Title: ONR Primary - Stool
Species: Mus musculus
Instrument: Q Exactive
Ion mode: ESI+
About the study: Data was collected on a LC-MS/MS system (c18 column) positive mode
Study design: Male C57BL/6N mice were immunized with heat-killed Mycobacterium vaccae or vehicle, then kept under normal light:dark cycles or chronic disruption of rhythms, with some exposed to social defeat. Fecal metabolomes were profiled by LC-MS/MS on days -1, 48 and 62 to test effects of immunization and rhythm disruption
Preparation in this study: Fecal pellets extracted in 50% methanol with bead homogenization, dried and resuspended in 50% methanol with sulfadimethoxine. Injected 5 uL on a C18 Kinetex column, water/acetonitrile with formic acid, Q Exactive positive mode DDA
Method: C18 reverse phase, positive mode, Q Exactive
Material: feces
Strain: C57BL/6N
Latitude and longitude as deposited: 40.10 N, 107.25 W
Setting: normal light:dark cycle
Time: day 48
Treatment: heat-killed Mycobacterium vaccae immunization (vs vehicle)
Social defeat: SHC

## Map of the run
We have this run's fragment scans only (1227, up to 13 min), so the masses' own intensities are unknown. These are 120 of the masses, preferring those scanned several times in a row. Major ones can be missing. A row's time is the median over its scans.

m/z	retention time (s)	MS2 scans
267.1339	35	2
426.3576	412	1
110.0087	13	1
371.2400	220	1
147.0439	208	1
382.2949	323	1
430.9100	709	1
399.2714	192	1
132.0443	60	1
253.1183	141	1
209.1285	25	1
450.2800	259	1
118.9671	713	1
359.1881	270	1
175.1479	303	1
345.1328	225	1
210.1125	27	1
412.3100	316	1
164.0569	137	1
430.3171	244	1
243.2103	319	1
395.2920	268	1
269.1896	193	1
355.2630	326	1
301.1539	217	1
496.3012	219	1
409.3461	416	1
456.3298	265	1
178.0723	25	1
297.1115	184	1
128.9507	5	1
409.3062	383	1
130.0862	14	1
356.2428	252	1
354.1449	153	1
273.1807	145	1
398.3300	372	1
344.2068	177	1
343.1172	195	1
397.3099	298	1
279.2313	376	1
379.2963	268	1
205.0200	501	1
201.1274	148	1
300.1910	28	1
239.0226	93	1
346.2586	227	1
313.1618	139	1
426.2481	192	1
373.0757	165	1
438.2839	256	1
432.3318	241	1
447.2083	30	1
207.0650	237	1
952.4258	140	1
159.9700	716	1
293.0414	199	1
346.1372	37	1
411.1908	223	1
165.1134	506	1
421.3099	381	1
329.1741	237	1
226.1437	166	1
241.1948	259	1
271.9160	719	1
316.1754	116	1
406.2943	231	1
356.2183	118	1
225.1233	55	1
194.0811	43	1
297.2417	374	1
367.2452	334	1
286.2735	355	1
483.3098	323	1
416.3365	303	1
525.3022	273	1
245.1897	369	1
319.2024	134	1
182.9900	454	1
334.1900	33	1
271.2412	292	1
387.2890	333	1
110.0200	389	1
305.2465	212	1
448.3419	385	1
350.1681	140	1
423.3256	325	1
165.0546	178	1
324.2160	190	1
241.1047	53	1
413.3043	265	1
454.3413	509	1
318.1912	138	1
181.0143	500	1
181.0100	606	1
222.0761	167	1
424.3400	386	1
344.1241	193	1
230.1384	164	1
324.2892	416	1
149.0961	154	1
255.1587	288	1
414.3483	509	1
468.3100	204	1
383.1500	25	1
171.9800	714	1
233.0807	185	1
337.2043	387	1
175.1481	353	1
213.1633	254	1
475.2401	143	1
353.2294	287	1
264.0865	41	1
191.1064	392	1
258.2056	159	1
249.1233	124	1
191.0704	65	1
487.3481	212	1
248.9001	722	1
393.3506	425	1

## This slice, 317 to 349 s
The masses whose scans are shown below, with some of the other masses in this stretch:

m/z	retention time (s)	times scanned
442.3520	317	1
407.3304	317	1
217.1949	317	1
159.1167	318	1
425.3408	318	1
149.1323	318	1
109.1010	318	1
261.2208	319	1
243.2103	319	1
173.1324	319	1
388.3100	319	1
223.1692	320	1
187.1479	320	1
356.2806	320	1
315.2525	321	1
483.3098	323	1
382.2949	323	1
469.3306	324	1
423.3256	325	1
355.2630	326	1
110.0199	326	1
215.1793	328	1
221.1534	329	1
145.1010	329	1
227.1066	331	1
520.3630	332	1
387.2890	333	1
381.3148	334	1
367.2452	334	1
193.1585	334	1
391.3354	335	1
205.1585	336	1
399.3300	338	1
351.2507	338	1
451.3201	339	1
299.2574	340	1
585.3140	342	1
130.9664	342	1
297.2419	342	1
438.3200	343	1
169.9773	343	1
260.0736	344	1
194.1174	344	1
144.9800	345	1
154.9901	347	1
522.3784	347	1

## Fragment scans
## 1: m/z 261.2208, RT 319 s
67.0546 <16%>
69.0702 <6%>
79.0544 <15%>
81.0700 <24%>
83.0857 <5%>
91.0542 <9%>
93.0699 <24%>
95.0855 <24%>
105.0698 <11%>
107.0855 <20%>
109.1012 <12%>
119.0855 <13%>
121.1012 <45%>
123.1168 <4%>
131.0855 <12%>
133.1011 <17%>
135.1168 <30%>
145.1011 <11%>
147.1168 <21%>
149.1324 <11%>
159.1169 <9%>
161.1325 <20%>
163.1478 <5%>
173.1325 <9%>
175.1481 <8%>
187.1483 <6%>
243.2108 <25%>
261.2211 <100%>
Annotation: Tentatively the lipid FA 18:3 (C18H30O2, [M+H-H2O]+). (p = 0.54).
Annotated peaks:
  261.2211 C18H29O+ precursor
  243.2108 C18H27+ (loss of H2O)
  187.1483 C14H19+ (loss of C4H10O)
  175.1481 C13H19+ (loss of C5H10O)
  173.1325 C13H17+ (loss of C5H12O)
  163.1478 C12H19+ (loss of C6H10O)
  161.1325 C12H17+ (loss of C6H12O)
  159.1169 C12H15+ (loss of C6H14O)
  149.1324 C11H17+ (loss of C7H12O)
  147.1168 C11H15+ (loss of C7H14O)
  145.1011 C11H13+ (loss of C7H16O)
  135.1168 C10H15+ (loss of C8H14O)
  133.1011 C10H13+ (loss of C8H16O)
  131.0855 C10H11+ (loss of C8H18O)
  123.1168 C9H15+ (loss of C9H14O)
  121.1012 C9H13+ (loss of C9H16O)
  119.0855 C9H11+ (loss of C9H18O)
  109.1012 C8H13+ (loss of C10H16O)
  107.0855 C8H11+ (loss of C10H18O)
  105.0698 C8H9+ (loss of C10H20O)
  95.0855 C7H11+ (loss of C11H18O)
  93.0699 C7H9+ (loss of C11H20O)
  91.0542 C7H7+ (loss of C11H22O)
  83.0857 C6H11+ (loss of C12H18O)
  81.0700 C6H9+ (loss of C12H20O)
  79.0544 C6H7+ (loss of C12H22O)
  69.0702 C5H9+ (loss of C13H20O)
  67.0546 C5H7+ (loss of C13H22O)

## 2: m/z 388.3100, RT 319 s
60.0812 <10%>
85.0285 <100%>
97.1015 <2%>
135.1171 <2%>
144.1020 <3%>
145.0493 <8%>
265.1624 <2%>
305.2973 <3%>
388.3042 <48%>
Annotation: By mass alone: 85.0285 C4H5O2+, 60.0812 C3H10N+.

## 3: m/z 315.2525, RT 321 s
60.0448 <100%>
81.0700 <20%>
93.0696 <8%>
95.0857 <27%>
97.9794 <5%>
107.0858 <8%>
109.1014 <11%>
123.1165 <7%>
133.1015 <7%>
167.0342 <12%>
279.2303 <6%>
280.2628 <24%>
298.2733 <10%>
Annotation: Ion formula C18H35O4+; adduct and structure open. This scan alone may not settle the call.

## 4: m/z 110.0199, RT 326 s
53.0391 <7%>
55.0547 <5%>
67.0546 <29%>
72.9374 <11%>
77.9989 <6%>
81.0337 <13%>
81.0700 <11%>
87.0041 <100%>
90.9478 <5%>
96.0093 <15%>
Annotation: Reads as inorganic or metal-containing ion. This scan alone may not settle the call. (p = 0.90)

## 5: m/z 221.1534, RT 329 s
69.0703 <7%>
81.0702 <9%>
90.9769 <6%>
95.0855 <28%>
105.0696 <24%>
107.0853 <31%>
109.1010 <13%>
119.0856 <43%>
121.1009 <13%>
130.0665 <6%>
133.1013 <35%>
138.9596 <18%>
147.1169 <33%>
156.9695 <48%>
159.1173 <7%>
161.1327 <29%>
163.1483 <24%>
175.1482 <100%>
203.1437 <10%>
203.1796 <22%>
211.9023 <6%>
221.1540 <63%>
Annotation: Ion formula probably C14H21O2+. (p = 0.90).
Annotated peaks:
  221.1540 C14H21O2+ precursor
  203.1437 C14H19O+ (loss of H2O)
  175.1482 C13H19+ (loss of CH2O2)
  163.1483 C12H19+ (loss of C2H2O2)
  161.1327 C12H17+ (loss of C2H4O2)
  159.1173 C12H15+ (loss of C2H6O2)
  147.1169 C11H15+ (loss of C3H6O2)
  133.1013 C10H13+ (loss of C4H8O2)
  121.1009 C9H13+ (loss of C5H8O2)
  119.0856 C9H11+ (loss of C5H10O2)
  109.1010 C8H13+ (loss of C6H8O2)
  107.0853 C8H11+ (loss of C6H10O2)
  105.0696 C8H9+ (loss of C6H12O2)
  95.0855 C7H11+ (loss of C7H10O2)
  81.0702 C6H9+ (loss of C8H12O2)
  69.0703 C5H9+ (loss of C9H12O2)

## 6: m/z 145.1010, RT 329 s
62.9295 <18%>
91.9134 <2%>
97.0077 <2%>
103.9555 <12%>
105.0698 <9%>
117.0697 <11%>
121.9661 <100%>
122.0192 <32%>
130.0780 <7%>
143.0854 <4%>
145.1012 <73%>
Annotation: Ion formula C11H13+; adduct and structure open. This scan alone may not settle the call. Some main peaks are unassigned, so the spectrum may be mixed.

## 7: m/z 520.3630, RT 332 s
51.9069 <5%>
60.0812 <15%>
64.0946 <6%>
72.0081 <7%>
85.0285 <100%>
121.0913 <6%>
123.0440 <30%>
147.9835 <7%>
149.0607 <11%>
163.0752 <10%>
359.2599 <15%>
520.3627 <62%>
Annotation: C30H50NO6+; most likely C30H49NO6 as [M+H]+. No structure assigned. (p = 0.74).
Annotated peaks:
  520.3627 C30H50NO6+ precursor
  163.0752 C10H11O2+
  149.0607 C9H9O2+
  123.0440 C7H7O2+
  85.0285 C4H5O2+
  72.0081 C2H2NO2+
  60.0812 C3H10N+
Ranked candidates for C30H49NO6 [M+H]+:
  C[N+](C)(C)CC(CC(=O)[O-])OC(=O)CCCCCC=CCCCCCCCCCc1cc(O)cc(O)c1 (in silico) 0.18
  not listed 0.82

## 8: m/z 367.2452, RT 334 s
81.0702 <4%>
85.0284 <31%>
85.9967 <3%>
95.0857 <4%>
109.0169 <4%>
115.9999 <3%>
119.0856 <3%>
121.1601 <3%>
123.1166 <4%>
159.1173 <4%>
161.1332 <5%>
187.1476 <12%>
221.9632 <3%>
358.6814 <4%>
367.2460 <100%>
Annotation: Ion formula probably C19H36NaO5+. This ion alone may not settle the call. (p = 0.70).
Annotated peaks:
  367.2460 C19H36NaO5+ precursor
  187.1476 C14H19+
  161.1332 C12H17+
  159.1173 C12H15+
  123.1166 C9H15+
  119.0856 C9H11+
  95.0857 C7H11+
  85.0284 C4H5O2+
  81.0702 C6H9+

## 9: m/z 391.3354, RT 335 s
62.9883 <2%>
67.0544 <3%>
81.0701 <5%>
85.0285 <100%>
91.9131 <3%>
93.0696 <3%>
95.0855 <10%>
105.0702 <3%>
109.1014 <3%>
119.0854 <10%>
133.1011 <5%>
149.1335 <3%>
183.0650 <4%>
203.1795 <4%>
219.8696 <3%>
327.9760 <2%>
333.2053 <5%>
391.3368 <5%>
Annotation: By mass alone: 119.0854 C9H11+, 95.0855 C7H11+, 85.0285 C4H5O2+.

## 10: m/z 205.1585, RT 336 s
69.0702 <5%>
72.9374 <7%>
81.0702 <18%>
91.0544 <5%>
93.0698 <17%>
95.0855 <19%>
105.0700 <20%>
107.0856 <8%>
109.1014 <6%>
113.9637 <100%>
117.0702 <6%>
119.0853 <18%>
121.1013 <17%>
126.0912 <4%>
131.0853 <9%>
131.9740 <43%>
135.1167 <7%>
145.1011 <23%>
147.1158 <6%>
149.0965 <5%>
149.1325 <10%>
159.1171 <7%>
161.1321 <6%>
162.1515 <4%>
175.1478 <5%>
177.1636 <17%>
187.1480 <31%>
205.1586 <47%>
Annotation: Ion formula C14H21O+; adduct and structure open. (p = 0.99).
Annotated peaks:
  205.1586 C14H21O+ precursor
  187.1480 C14H19+ (loss of H2O)
  177.1636 C13H21+ (loss of CO)
  175.1478 C13H19+ (loss of CH2O)
  161.1321 C12H17+ (loss of C2H4O)
  159.1171 C12H15+ (loss of C2H6O)
  149.1325 C11H17+ (loss of C3H4O)
  149.0965 C10H13O+ (loss of C4H8)
  145.1011 C11H13+ (loss of C3H8O)
  135.1167 C10H15+ (loss of C4H6O)
  131.0853 C10H11+ (loss of C4H10O)
  121.1013 C9H13+ (loss of C5H8O)
  119.0853 C9H11+ (loss of C5H10O)
  117.0702 C9H9+ (loss of C5H12O)
  109.1014 C8H13+ (loss of C6H8O)
  107.0856 C8H11+ (loss of C6H10O)
  105.0700 C8H9+ (loss of C6H12O)
  95.0855 C7H11+ (loss of C7H10O)
  93.0698 C7H9+ (loss of C7H12O)
  91.0544 C7H7+ (loss of C7H14O)
  81.0702 C6H9+ (loss of C8H12O)
  69.0702 C5H9+ (loss of C9H12O)
Ranked candidates for C14H20O [M+H]+:
  2-Benzylidene-1-heptanol, CCCCCC(=Cc1ccccc1)CO 0.12
  not listed 0.88

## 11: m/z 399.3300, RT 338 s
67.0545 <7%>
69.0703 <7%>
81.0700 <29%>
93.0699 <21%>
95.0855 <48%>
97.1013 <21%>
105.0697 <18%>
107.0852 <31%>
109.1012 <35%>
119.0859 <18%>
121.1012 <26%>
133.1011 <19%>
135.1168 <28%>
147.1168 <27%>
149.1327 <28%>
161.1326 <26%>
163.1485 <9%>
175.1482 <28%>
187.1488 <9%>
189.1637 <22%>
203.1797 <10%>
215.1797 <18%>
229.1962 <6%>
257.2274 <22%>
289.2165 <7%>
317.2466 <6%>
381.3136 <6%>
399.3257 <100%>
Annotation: By mass alone: 163.1485 C12H19+, 161.1326 C12H17+, 149.1327 C11H17+, 147.1168 C11H15+, 135.1168 C10H15+, 133.1011 C10H13+, 121.1012 C9H13+, 119.0859 C9H11+, 109.1012 C8H13+, 107.0852 C8H11+, 105.0697 C8H9+, 97.1013 C7H13+, 95.0855 C7H11+, 93.0699 C7H9+, 81.0700 C6H9+, 69.0703 C5H9+, 67.0545 C5H7+.

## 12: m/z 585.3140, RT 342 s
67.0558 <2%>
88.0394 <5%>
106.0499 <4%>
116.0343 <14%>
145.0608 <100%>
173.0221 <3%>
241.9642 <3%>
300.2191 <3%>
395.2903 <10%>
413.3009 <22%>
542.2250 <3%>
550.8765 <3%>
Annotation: C25H50N2O11P+; most likely C25H49N2O11P as [M+H]+. No structure assigned. (p = 0.73). Class: Carboxylic acids and derivatives.
Annotated peaks:
  145.0608 C5H9N2O3+
  116.0343 C4H6NO3+
  88.0394 C3H6NO2+
Ranked candidates for C25H49N2O11P [M+H]+:
  CC(C)CCCCCCCCCCCC(O)CC(=O)NCC(=O)NC(COP(=O)(O)OCC(O)CO)C(=O)O (in silico) 0.15
  not listed 0.85

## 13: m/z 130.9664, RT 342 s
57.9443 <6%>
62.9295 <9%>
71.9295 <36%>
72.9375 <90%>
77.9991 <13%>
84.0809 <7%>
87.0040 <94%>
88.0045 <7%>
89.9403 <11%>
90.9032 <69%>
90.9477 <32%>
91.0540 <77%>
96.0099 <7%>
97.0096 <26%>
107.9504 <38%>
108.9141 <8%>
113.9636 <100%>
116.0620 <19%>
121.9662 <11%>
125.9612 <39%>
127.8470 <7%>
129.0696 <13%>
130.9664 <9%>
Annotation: Reads as inorganic or metal-containing ion. (p = 0.80)

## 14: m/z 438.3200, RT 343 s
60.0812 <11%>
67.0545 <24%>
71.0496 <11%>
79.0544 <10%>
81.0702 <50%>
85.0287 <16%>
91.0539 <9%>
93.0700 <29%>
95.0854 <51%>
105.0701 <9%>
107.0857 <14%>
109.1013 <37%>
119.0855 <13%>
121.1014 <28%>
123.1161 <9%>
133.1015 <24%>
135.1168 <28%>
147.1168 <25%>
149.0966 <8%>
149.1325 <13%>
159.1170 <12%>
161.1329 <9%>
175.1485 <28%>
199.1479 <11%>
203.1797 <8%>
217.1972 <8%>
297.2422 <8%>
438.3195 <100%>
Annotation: Tentative formulas, best first: C25H44NO5+, score 0.90. If C25H44NO5+: fragments: 297.2422 C18H33O3+, 203.1797 C15H23+, 199.1479 C15H19+, 175.1485 C13H19+, 161.1329 C12H17+, 159.1170 C12H15+, 149.1325 C11H17+, 149.0966 C10H13O+, 147.1168 C11H15+, 135.1168 C10H15+, 133.1015 C10H13+, 123.1161 C9H15+, 121.1014 C9H13+, 119.0855 C9H11+, 109.1013 C8H13+, 107.0857 C8H11+, 105.0701 C8H9+, 95.0854 C7H11+, 93.0700 C7H9+, 91.0539 C7H7+, 85.0287 C4H5O2+, 81.0702 C6H9+, 79.0544 C6H7+, 71.0496 C4H7O+, 67.0545 C5H7+.

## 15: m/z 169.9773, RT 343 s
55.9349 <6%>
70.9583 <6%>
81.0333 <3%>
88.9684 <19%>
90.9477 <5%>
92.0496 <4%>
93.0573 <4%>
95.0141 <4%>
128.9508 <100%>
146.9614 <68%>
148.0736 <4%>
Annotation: Reads as inorganic or metal-containing ion. (p = 0.80)

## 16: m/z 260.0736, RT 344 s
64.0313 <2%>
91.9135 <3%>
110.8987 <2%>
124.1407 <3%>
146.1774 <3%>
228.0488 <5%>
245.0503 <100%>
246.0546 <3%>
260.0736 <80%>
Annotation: Ion formula probably C14H14NO2S+. (p = 0.53).
Annotated peaks:
  260.0736 C14H14NO2S+ precursor
  245.0503 C13H11NO2S+•
  228.0488 C13H10NOS+ (loss of CH4O)

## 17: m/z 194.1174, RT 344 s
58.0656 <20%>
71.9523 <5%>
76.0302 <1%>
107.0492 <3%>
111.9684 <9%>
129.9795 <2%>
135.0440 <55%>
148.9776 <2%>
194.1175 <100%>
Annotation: Tentatively (4-carboxyphenyl)methyl-trimethylazanium, C[N+](C)(C)Cc1ccc(C(=O)O)cc1 (C11H16NO2, [M]+). (p = 0.58).
Annotated peaks:
  194.1175 C11H16NO2+ precursor
  135.0440 C8H7O2+ (loss of C3H9N)
  107.0492 C7H7O+ (loss of C4H9NO)
  58.0656 C3H8N+ (loss of C8H8O2)
Ranked candidates for C11H16NO2 [M]+:
  (4-carboxyphenyl)methyl-trimethylazanium, C[N+](C)(C)Cc1ccc(C(=O)O)cc1 0.58
  (3-carboxyphenyl)methyl-trimethylazanium, C[N+](C)(C)Cc1cccc(C(=O)O)c1 0.06
  not listed 0.36

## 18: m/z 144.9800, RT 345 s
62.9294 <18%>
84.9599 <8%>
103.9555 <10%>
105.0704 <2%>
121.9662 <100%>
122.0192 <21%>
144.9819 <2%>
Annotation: Reads as inorganic or metal-containing ion. (p = 0.80)

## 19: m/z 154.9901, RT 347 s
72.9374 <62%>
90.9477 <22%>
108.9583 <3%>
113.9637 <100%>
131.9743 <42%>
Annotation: Reads as inorganic or metal-containing ion. (p = 0.80)

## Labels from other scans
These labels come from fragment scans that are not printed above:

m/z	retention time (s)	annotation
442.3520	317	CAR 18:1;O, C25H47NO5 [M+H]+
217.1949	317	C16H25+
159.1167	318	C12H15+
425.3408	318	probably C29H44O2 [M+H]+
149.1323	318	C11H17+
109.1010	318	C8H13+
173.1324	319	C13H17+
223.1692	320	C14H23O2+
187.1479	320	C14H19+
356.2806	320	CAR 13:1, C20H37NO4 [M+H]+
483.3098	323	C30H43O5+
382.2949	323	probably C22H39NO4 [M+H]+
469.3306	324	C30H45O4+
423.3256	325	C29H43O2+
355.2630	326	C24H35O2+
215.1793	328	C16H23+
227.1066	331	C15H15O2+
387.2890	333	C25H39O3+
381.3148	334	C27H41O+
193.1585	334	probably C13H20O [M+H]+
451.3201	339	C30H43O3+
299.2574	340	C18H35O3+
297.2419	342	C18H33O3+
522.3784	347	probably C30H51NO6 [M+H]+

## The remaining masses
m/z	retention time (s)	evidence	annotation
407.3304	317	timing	probably [M+H-H2O]+ of the molecule that gives 425.3408 (C29H44O2)
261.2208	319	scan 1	tentatively FA 18:3, C18H30O2 [M+H-H2O]+
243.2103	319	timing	probably [M+H-2H2O]+ of the molecule that gives 261.2208 (tentatively FA 18:3)
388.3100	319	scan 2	no label
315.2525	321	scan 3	probably C18H35O4+
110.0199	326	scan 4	probably an inorganic or metal-containing ion
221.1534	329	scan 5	tentatively C14H21O2+
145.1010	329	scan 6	probably C11H13+ (the spectrum may be mixed)
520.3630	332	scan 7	probably C30H49NO6 [M+H]+
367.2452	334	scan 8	tentatively C19H36NaO5+
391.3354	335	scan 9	no label
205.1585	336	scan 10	C14H21O+
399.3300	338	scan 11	no label
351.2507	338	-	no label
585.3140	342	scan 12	probably C25H49N2O11P [M+H]+
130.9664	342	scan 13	probably an inorganic or metal-containing ion
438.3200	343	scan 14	no label
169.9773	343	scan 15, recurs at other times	probably an inorganic or metal-containing ion (perhaps background, or a peak's tail)
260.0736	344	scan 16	tentatively C14H14NO2S+
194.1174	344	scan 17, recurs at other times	tentatively (4-carboxyphenyl)methyl-trimethylazanium, C11H16NO2 [M]+, usually a lab contaminant (perhaps background, or a peak's tail)
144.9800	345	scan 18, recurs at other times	probably an inorganic or metal-containing ion (perhaps background, or a peak's tail)
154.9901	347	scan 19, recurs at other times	probably an inorganic or metal-containing ion (perhaps background, or a peak's tail)

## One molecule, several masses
- At 318 s, 2 masses probably come from one molecule, C29H44O2: 425.3408 [M+H]+ and 407.3304 [M+H-H2O]+.
- At 319 s, 2 masses probably come from one molecule, tentatively FA 18:3 (C18H30O2): 261.2208 [M+H-H2O]+ and 243.2103 [M+H-2H2O]+.